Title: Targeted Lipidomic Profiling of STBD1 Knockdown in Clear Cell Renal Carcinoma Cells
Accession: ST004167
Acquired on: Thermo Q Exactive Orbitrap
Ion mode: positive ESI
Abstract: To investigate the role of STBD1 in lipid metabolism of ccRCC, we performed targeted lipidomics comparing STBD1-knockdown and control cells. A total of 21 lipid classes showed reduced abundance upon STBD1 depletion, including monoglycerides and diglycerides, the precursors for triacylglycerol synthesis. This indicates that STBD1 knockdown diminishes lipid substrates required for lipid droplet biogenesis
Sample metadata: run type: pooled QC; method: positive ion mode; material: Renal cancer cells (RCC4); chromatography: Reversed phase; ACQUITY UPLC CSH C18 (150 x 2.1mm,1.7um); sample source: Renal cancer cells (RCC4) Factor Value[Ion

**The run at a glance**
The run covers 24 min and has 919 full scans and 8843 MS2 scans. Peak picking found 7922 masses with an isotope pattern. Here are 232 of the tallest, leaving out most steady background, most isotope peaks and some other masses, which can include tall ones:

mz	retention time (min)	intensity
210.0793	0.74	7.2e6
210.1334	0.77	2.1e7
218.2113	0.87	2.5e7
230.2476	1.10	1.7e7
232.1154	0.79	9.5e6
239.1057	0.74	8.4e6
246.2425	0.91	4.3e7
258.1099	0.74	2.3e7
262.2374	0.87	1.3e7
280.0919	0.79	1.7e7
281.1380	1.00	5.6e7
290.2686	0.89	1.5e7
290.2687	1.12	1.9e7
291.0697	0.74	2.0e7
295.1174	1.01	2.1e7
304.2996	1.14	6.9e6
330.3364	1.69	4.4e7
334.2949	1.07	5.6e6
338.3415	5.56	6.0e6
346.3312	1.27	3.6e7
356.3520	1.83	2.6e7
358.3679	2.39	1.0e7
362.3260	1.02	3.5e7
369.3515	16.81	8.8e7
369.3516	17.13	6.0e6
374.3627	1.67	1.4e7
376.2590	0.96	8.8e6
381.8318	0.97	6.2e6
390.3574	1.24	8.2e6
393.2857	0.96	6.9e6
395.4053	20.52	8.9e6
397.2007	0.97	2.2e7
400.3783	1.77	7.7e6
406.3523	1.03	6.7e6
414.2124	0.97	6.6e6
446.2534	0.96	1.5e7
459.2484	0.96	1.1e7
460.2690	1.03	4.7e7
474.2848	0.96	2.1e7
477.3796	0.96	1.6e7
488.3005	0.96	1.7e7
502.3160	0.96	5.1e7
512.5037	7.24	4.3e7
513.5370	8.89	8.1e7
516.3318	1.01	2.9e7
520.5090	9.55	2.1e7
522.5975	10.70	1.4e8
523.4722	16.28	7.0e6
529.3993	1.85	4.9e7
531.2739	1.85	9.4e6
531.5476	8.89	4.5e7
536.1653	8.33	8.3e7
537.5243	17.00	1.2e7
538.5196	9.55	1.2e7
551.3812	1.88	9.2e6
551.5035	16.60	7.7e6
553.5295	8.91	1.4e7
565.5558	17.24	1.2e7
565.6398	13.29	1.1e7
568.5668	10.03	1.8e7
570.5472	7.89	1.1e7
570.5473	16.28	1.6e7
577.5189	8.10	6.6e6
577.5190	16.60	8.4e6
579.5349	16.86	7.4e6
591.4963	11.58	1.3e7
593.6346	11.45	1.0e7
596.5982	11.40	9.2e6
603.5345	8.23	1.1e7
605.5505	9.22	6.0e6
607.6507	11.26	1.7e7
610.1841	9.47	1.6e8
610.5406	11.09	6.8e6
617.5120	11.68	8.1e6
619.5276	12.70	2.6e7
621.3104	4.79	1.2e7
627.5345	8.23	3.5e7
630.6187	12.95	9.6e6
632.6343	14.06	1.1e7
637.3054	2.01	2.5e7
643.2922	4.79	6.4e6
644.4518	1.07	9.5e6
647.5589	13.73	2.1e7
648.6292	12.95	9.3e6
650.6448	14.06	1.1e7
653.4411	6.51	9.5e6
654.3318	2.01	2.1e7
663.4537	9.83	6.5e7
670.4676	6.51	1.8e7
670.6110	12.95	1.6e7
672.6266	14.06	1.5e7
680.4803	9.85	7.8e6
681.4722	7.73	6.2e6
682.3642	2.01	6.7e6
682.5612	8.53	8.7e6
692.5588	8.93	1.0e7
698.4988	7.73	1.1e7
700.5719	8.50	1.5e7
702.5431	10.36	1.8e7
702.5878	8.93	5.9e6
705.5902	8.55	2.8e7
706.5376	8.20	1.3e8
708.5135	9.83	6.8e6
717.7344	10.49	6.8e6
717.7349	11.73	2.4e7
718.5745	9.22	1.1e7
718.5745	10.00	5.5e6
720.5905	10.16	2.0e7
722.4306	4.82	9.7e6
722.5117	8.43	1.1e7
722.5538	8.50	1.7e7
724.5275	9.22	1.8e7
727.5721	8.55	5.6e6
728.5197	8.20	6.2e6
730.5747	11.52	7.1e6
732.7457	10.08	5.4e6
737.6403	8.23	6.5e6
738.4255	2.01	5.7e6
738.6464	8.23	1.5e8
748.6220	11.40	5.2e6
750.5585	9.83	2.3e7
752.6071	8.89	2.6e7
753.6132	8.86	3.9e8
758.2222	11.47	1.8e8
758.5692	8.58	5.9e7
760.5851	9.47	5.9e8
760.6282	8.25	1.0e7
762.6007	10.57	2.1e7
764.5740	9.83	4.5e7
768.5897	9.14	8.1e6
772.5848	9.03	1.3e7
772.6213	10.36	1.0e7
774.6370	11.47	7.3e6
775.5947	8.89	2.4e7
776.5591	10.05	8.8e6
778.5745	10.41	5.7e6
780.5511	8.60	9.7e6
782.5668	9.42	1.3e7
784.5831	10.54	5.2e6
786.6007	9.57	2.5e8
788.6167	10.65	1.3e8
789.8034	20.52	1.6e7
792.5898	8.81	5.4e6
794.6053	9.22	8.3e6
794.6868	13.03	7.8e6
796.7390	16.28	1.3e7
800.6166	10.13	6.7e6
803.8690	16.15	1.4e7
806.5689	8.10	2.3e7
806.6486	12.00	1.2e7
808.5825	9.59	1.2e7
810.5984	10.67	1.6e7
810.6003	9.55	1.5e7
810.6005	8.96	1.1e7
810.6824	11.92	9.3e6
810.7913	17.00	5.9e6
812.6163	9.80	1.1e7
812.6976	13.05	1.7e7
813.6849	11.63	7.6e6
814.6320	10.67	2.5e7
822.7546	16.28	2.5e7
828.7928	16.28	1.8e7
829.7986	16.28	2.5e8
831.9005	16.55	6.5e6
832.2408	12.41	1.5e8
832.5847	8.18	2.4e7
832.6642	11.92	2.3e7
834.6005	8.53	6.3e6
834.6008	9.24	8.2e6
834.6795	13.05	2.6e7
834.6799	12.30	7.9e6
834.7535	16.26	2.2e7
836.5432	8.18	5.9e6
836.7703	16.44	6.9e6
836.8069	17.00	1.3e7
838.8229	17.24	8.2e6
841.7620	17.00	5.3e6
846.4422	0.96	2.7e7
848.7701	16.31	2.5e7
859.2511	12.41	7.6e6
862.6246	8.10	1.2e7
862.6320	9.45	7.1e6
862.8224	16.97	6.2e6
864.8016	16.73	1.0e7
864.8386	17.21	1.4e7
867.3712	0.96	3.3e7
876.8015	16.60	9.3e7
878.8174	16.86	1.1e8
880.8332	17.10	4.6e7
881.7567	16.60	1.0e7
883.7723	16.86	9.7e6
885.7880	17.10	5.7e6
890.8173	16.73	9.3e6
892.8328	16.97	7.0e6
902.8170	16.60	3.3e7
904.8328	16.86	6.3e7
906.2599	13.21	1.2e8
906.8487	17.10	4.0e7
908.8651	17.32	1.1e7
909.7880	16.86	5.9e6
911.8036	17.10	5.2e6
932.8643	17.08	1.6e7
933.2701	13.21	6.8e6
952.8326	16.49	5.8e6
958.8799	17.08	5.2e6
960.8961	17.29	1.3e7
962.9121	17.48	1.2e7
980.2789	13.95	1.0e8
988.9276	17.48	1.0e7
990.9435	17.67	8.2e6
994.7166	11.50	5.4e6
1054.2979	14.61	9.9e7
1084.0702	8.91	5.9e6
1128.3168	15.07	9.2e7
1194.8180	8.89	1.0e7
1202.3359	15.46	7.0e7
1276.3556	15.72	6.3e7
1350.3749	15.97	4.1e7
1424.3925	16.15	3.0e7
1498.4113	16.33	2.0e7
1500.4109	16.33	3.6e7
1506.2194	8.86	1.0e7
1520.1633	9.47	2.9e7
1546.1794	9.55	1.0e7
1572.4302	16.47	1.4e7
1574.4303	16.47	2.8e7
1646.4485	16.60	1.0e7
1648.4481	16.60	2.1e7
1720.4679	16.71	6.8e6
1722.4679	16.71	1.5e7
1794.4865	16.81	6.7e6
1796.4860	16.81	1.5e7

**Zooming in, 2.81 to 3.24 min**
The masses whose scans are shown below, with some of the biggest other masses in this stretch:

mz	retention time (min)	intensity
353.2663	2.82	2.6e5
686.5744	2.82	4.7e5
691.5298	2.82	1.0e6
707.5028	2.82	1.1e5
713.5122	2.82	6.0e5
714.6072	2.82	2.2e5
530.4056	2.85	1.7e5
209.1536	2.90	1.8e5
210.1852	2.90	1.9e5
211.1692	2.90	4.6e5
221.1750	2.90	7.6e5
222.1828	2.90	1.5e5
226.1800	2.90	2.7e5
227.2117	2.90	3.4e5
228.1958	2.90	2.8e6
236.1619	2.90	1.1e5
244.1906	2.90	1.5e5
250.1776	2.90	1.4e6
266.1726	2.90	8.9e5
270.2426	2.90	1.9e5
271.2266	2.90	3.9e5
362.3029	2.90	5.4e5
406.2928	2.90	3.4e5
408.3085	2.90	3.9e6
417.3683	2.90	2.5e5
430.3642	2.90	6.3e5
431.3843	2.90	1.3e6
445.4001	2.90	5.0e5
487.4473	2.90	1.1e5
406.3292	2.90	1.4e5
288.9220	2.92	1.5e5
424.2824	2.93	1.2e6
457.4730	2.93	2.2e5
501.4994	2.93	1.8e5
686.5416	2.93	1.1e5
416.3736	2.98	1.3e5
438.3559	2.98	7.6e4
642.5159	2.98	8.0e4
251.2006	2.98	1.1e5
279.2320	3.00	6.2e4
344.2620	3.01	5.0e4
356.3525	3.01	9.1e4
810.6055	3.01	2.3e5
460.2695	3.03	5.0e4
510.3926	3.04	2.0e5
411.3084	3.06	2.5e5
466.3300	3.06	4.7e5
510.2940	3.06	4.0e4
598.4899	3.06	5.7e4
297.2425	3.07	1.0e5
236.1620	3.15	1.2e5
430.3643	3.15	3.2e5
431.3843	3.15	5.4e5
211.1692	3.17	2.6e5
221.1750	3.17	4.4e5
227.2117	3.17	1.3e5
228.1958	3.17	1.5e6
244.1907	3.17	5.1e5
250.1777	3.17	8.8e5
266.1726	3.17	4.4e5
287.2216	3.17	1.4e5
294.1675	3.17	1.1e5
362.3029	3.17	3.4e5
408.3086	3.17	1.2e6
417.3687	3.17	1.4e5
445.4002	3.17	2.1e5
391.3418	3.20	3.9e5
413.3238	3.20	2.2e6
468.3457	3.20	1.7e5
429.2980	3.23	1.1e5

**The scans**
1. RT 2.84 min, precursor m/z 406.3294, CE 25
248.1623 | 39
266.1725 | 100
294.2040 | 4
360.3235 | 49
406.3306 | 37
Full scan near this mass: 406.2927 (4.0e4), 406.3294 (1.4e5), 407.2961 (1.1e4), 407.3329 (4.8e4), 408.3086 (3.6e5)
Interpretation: Tentative composition C23H45NNaO3+.

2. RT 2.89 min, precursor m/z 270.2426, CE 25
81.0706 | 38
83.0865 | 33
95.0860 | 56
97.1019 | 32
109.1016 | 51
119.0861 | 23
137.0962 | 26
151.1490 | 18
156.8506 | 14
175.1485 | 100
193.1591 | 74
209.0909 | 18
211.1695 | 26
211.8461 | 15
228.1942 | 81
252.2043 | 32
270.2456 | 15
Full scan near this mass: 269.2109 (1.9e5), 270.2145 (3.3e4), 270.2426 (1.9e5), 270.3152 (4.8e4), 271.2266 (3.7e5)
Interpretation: The ion is C16H32NO2+.
Fragment ions: 270.2456 precursor; 211.1695 C13H23O2+; 193.1591 C13H21O+; 175.1485 C13H19+; 151.1490 C11H19+; 137.0962 C9H13O+; 119.0861 C9H11+; 109.1016 C8H13+; 97.1019 C7H13+; 95.0860 C7H11+; 83.0865 C6H11+; 81.0706 C6H9+

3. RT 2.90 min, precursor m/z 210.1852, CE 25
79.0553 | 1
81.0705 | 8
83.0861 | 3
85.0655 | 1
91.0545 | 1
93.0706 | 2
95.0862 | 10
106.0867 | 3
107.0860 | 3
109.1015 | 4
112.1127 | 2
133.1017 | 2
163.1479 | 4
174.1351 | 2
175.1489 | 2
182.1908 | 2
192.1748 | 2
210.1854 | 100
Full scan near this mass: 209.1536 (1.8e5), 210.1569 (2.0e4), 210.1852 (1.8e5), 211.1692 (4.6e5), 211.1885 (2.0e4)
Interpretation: The ion is C13H24NO+.
Fragment ions: 210.1854 precursor; 192.1748 C13H22N+; 182.1908 C12H24N+; 175.1489 C13H19+; 163.1479 C12H19+; 133.1017 C10H13+; 112.1127 C7H14N+; 109.1015 C8H13+; 107.0860 C8H11+; 95.0862 C7H11+; 93.0706 C7H9+; 91.0545 C7H7+; 85.0655 C5H9O+; 83.0861 C6H11+; 81.0705 C6H9+; 79.0553 C6H7+

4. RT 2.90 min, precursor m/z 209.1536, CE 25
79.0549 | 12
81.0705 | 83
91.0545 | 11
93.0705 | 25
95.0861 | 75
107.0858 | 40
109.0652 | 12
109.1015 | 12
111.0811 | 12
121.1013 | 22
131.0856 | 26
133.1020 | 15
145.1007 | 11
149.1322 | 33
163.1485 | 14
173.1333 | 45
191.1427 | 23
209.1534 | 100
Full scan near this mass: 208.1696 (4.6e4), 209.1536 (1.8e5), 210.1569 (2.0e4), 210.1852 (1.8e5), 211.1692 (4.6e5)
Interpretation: The ion is C13H21O2+.
Fragment ions: 209.1534 precursor; 173.1333 C13H17+; 163.1485 C12H19+; 149.1322 C11H17+; 133.1020 C10H13+; 131.0856 C10H11+; 121.1013 C9H13+; 111.0811 C7H11O+; 109.1015 C8H13+; 109.0652 C7H9O+; 107.0858 C8H11+; 95.0861 C7H11+; 93.0705 C7H9+; 91.0545 C7H7+; 81.0705 C6H9+; 79.0549 C6H7+

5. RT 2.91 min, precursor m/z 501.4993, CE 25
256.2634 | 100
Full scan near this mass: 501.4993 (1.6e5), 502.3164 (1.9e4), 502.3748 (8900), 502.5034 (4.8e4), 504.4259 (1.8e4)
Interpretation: Tentative composition C30H65N2O3+. This scan alone may not settle the call.

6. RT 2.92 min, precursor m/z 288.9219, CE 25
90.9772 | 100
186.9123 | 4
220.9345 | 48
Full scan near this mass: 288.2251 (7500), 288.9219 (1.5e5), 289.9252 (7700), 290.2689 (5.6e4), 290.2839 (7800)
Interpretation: Likely inorganic or metal-containing ion.

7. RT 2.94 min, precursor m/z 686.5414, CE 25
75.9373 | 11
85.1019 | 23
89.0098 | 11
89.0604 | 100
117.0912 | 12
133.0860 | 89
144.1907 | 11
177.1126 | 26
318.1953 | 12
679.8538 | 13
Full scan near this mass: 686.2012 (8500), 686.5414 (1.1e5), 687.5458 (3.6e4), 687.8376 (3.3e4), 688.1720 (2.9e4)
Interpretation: Tentatively CCCCCCCCCCCCCCCOCCOCCOCCOCCOCCOCCOCCOCCOCCOCCO or a related isomer (C35H72O11, [M+NH4]+).
Fragment ions: 177.1126 C8H17O4+; 133.0860 C6H13O3+; 117.0912 C6H13O2+; 89.0604 C4H9O2+; 85.1019 C6H13+

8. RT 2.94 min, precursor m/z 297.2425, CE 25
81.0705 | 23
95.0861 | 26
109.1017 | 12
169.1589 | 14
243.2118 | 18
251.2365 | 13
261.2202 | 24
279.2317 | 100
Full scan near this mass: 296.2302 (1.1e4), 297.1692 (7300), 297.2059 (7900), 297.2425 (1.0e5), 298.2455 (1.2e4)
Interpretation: The ion is C18H33O3+.

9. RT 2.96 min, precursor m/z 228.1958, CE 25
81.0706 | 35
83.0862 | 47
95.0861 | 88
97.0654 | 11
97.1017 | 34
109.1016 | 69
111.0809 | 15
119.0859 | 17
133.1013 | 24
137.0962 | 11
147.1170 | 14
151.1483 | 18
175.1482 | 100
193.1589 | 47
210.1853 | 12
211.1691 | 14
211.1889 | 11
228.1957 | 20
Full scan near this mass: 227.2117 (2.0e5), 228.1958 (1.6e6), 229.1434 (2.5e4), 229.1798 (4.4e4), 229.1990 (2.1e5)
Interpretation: The ion is C13H26NO2+.
Fragment ions: 228.1957 precursor; 210.1853 C13H24NO+; 193.1589 C13H21O+; 175.1482 C13H19+; 151.1483 C11H19+; 147.1170 C11H15+; 133.1013 C10H13+; 119.0859 C9H11+; 111.0809 C7H11O+; 109.1016 C8H13+; 97.1017 C7H13+; 97.0654 C6H9O+; 95.0861 C7H11+; 83.0862 C6H11+; 81.0706 C6H9+

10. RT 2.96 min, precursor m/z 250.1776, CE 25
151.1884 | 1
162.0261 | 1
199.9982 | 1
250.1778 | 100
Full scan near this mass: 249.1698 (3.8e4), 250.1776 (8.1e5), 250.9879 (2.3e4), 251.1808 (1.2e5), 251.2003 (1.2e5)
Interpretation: Appears at about the same time as scan 9, and together they fit one molecule, C13H25NO2, as [M+H]+ there and [M+Na]+ here. So this ion is probably C13H25NNaO2+.

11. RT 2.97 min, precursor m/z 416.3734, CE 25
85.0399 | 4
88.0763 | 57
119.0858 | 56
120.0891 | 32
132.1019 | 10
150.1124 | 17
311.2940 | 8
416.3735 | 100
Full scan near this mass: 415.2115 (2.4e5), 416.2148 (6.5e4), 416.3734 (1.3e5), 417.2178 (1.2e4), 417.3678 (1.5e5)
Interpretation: Tentatively CCCCCCCCCCCCCCCCCC(=O)OCCN(CCO)CCO or a related isomer (C24H49NO4, [M+H]+). This scan alone may not settle the call.
Fragment ions: 416.3735 precursor; 150.1124 C6H16NO3+; 132.1019 C6H14NO2+; 119.0858 C9H11+; 88.0763 C4H10NO+

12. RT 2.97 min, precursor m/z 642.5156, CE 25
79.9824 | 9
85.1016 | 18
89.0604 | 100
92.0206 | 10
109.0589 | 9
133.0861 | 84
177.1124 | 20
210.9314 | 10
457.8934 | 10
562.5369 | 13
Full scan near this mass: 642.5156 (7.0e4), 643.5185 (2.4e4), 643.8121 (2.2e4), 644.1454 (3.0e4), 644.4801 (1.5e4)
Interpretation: Likely formula C33H68O10 ([M+NH4]+, ion C33H72NO10+).
Fragment ions: 177.1124 C8H17O4+; 133.0861 C6H13O3+; 89.0604 C4H9O2+; 85.1016 C6H13+
Ranked candidates for C33H68O10 [M+NH4]+: 0.46 CCCCCCCCCCCCCCCOCCOCCOCCOCCOCCOCCOCCOCCOCCO; 0.03 CCCCCCCCCCCCCC(C)OCCOCCOCCOCCOCCOCCOCCOCCOCCO (in silico); 0.51 none of these

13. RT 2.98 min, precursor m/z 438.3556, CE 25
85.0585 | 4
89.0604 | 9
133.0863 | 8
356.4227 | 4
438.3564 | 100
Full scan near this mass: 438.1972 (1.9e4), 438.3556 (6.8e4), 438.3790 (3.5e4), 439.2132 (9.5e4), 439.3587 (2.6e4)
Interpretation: Appears at about the same time as scan 11, and together they fit one molecule, C24H49NO4, as [M+H]+ there and [M+Na]+ here. Tentatively CCCCCCCCCCCCCCCCCC(=O)OCCN(CCO)CCO or a related isomer (C24H49NO4, [M+Na]+). This ion alone may not settle the call.

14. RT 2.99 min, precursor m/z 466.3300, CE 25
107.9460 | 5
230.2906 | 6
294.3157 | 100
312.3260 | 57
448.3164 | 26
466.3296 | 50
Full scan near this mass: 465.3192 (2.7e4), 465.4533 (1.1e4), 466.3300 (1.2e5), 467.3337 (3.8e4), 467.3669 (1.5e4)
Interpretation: The ion is C23H49NO6P+.

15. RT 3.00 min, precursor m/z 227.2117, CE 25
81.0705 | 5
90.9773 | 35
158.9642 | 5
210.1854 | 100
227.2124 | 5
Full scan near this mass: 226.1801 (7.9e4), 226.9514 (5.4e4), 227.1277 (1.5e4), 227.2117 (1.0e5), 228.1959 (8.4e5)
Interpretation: Tentative composition C13H27N2O+. The spectrum may be mixed.
Fragment ions: 227.2124 precursor; 210.1854 C13H24NO+; 81.0705 C6H9+

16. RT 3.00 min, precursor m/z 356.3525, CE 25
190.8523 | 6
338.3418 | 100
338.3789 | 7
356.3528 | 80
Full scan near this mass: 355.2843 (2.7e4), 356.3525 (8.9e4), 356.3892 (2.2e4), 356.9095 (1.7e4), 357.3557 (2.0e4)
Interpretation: The ion is C22H46NO2+.

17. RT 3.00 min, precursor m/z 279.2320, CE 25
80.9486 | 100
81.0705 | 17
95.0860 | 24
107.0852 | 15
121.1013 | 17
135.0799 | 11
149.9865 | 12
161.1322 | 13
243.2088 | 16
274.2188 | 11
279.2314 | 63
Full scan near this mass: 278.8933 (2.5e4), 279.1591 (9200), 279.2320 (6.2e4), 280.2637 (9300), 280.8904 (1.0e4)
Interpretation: Low-mass fragments fit 121.1013 C9H13+, 95.0860 C7H11+, 81.0705 C6H9+. No formula scored well. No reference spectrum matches.

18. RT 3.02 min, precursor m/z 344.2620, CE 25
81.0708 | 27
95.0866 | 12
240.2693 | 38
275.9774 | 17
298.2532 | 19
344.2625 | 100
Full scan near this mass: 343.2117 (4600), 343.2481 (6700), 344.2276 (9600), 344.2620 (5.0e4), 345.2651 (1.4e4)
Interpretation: Likely formula C19H37NO2S ([M+H]+, ion C19H38NO2S+). This scan alone may not settle the call.
Fragment ions: 344.2625 precursor; 240.2693 C16H34N+; 95.0866 C7H11+; 81.0708 C6H9+
Ranked candidates for C19H37NO2S [M+H]+: 0.07 CCCCCCCCCCCCCCCC1NC(C(=O)O)CS1 (in silico); 0.06 CCCCCCCCC=CCCCCCCNC(CS)C(=O)O (in silico); 0.87 none of these

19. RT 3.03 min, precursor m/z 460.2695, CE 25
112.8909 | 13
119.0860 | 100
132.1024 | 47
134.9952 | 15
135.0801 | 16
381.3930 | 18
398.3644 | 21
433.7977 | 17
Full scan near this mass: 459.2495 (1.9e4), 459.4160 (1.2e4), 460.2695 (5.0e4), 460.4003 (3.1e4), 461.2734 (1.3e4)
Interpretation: Candidate ion formulas, none certain: C26H38NO6+, score 0.53. Assuming C26H38NO6+: fragment formulas: 135.0801 C9H11O+, 132.1024 C6H14NO2+, 119.0860 C9H11+. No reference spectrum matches.

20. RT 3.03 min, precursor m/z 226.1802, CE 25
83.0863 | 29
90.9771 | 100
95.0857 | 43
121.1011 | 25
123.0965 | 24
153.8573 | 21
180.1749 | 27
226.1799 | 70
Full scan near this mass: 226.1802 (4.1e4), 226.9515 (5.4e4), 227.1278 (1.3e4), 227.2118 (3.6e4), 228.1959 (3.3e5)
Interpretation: Likely formula C13H23NO2 ([M+H]+, ion C13H24NO2+).

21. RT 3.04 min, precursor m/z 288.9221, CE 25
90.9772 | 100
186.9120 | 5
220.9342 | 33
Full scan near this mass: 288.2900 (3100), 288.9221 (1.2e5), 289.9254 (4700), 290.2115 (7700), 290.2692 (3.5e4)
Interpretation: Likely inorganic or metal-containing ion.

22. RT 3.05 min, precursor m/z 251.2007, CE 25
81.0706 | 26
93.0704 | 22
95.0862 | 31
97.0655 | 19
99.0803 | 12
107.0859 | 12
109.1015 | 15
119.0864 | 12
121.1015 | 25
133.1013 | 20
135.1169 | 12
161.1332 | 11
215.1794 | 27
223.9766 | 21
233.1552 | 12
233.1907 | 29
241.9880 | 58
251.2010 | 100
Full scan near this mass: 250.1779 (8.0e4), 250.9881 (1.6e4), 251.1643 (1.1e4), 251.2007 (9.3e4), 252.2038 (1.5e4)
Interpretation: The ion is C16H27O2+.
Fragment ions: 251.2010 precursor; 233.1907 C16H25O+; 215.1794 C16H23+; 161.1332 C12H17+; 135.1169 C10H15+; 133.1013 C10H13+; 121.1015 C9H13+; 119.0864 C9H11+; 109.1015 C8H13+; 107.0859 C8H11+; 99.0803 C6H11O+; 97.0655 C6H9O+; 95.0862 C7H11+; 93.0704 C7H9+; 81.0706 C6H9+

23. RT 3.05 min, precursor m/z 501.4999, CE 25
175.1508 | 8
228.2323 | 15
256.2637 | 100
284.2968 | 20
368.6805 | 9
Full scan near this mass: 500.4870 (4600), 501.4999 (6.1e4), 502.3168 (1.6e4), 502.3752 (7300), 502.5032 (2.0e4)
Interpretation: Tentative composition C30H65N2O3+. This scan alone may not settle the call.
Fragment ions: 284.2968 C18H38NO+; 256.2637 C16H34NO+; 228.2323 C14H30NO+

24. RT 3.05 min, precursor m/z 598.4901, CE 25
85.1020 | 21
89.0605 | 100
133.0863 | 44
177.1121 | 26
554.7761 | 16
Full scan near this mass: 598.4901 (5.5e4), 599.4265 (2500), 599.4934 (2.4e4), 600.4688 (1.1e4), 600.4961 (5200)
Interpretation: Likely formula C31H64O9 ([M+NH4]+, ion C31H68NO9+).
Fragment ions: 85.1020 C6H13+
Ranked candidates for C31H64O9 [M+NH4]+: 0.48 CCCCCCCCCCCCCCCOCCOCCOCCOCCOCCOCCOCCOCCO; 0.05 CC(C)CCCC(C)CCCC(C)CCOCCOCCOCCOCCOCCOCCOCCOCCO; 0.03 CCCCCCCCCCCCCOCC(C)OCC(C)OCCOCCOCCOCCOCCOCCO; 0.44 none of these

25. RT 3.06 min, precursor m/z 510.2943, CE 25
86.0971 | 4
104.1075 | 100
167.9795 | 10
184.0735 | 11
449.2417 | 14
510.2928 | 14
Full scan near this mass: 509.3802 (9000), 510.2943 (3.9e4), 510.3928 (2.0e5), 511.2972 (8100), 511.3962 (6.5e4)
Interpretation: Low-mass fragments fit 104.1075 C5H14NO+. Often a marker: 104.1075 (choline); isomers are possible. Candidate ion formulas, none certain: C27H41N3NaO5+, score 0.11. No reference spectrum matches. The spectrum may be mixed.

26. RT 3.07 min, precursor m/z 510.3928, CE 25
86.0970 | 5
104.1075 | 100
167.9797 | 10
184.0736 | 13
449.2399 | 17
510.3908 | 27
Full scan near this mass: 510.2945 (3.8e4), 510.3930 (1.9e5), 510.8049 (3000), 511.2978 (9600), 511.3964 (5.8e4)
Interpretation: Tentatively the lipid LPC O-18:0 (C26H56NO6P, [M+H]+).
Fragment ions: 510.3908 precursor; 184.0736 C5H15NO4P+; 104.1075 C5H14NO+; 86.0970 C5H12N+

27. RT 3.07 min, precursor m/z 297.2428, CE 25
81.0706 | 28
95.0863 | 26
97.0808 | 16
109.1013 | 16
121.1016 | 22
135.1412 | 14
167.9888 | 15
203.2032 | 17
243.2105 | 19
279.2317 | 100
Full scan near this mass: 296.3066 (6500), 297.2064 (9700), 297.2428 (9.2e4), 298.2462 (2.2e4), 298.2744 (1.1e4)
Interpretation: The ion is C18H33O3+. This scan alone may not settle the call.

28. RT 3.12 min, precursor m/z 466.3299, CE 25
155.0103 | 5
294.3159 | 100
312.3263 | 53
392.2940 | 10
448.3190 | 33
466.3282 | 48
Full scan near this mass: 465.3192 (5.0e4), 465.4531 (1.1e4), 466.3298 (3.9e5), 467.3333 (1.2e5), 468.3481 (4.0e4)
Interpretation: Likely formula C23H48NO6P ([M+H]+, ion C23H49NO6P+).
Fragment ions: 466.3282 precursor; 392.2940 C20H43NO4P+; 294.3159 C20H40N+; 155.0103 C3H8O5P+

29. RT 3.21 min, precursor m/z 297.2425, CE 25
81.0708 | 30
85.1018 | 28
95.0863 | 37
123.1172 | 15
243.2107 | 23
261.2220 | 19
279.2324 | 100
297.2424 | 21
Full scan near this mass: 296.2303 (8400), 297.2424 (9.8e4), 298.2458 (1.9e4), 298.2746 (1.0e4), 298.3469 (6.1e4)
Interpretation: The ion is C18H33O3+.
Fragment ions: 297.2424 precursor; 279.2324 C18H31O2+; 261.2220 C18H29O+; 123.1172 C9H15+; 95.0863 C7H11+; 85.1018 C6H13+; 81.0708 C6H9+

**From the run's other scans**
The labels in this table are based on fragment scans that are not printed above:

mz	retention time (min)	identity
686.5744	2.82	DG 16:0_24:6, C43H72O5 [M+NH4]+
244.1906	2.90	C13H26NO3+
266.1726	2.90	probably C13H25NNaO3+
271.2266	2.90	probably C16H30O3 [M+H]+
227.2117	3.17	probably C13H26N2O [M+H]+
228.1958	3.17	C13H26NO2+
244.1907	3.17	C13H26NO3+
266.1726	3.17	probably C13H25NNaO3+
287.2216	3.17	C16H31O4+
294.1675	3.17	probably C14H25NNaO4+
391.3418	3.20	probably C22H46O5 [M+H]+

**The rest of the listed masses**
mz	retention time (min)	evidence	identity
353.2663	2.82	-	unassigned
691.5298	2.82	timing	probably [M+Na]+ of the molecule that gives 686.5744 (DG 16:0_24:6)
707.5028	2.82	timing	probably [M+K]+ of the molecule that gives 686.5744 (DG 16:0_24:6)
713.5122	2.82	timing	probably [M+2Na-H]+ of the molecule that gives 686.5744 (DG 16:0_24:6)
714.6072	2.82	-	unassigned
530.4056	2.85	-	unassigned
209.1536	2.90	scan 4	C13H21O2+
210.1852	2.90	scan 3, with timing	probably [M+H-H2O]+ of the molecule that gives 228.1958 (C13H25NO2)
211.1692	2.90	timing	probably [M+H-NH3]+ of the molecule that gives 228.1958 (C13H25NO2)
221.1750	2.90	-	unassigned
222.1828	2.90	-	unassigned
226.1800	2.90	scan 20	probably C13H23NO2 [M+H]+
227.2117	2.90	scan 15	tentatively C13H27N2O+ (the spectrum may be mixed)
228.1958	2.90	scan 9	C13H26NO2+, which with 250.1776, 210.1852 and 211.1692 fits [M+H]+ of C13H25NO2
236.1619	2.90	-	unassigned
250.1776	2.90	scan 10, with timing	probably [M+Na]+ of the molecule that gives 228.1958 (C13H25NO2)
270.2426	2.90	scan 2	C16H32NO2+
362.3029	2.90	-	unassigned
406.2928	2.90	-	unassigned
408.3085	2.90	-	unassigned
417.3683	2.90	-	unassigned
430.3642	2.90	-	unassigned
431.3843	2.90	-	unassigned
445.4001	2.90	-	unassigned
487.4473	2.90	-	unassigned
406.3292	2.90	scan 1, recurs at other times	tentatively C23H45NNaO3+ (perhaps background, or a peak's tail)
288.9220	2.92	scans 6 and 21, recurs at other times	probably an inorganic or metal-containing ion (perhaps background, or a peak's tail)
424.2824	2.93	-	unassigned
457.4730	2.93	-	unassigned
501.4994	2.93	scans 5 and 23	tentatively C30H65N2O3+
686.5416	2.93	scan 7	tentatively CCCCCCCCCCCCCCCOCCOCCOCCOCCOCCOCCOCCOCCOCCOCCO or an isomer, C35H72O11 [M+NH4]+, usually a lab contaminant
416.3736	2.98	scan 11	tentatively CCCCCCCCCCCCCCCCCC(=O)OCCN(CCO)CCO or an isomer, C24H49NO4 [M+H]+, usually a lab contaminant
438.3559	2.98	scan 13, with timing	probably [M+Na]+ of the molecule that gives 416.3736 (tentatively CCCCCCCCCCCCCCCCCC(=O)OCCN(CCO)CCO or an isomer), usually a lab contaminant
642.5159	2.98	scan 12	probably C33H68O10 [M+NH4]+
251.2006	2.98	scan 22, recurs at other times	C16H27O2+ (perhaps background, or a peak's tail)
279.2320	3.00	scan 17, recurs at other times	unassigned (perhaps background, or a peak's tail)
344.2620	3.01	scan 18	probably C19H37NO2S [M+H]+
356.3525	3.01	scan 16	probably C22H46NO2+
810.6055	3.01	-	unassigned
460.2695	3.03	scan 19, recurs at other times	unassigned (perhaps background, or a peak's tail)
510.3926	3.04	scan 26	tentatively LPC O-18:0, C26H56NO6P [M+H]+
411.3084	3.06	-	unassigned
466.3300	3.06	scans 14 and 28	probably C23H48NO6P [M+H]+
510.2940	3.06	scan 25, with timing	probably [M+2Na-H]+ of the molecule that gives 466.3300 (C23H48NO6P)
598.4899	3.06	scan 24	probably C31H64O9 [M+NH4]+
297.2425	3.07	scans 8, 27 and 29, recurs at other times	probably C18H33O3+ (perhaps background, or a peak's tail)
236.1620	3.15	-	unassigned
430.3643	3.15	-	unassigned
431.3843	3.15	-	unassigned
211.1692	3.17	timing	probably [M+H-NH3]+ of the molecule that gives 228.1958 (C13H25NO2)
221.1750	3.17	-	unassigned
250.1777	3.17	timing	probably [M+Na]+ of the molecule that gives 228.1958 (C13H25NO2)
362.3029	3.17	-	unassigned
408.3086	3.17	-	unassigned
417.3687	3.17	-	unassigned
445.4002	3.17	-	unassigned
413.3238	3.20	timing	probably [M+Na]+ of the molecule that gives 391.3418 (C22H46O5)
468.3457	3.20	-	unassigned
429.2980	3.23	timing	probably [M+K]+ of the molecule that gives 391.3418 (C22H46O5)

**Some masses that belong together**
- At 2.82 min, 4 masses probably come from one molecule, DG 16:0_24:6 (C43H72O5): 686.5744 [M+NH4]+, 691.5298 [M+Na]+, 707.5028 [M+K]+ and 713.5122 [M+2Na-H]+.
- At 2.90 min, 4 masses probably come from one molecule, C13H25NO2: 228.1958 [M+H]+, 250.1776 [M+Na]+, 210.1852 [M+H-H2O]+ and 211.1692 [M+H-NH3]+.
- At 2.98 min, 2 masses probably come from one molecule, tentatively CCCCCCCCCCCCCCCCCC(=O)OCCN(CCO)CCO or an isomer (C24H49NO4), usually a lab contaminant: 416.3736 [M+H]+ and 438.3559 [M+Na]+.
- At 3.06 min, 2 masses probably come from one molecule, C23H48NO6P: 466.3300 [M+H]+ and 510.2940 [M+2Na-H]+.
- At 3.17 min, 3 masses probably come from one molecule, C13H25NO2: 228.1958 [M+H]+, 250.1777 [M+Na]+ and 211.1692 [M+H-NH3]+.
- At 3.20 min, 3 masses probably come from one molecule, C22H46O5: 391.3418 [M+H]+, 413.3238 [M+Na]+ and 429.2980 [M+K]+.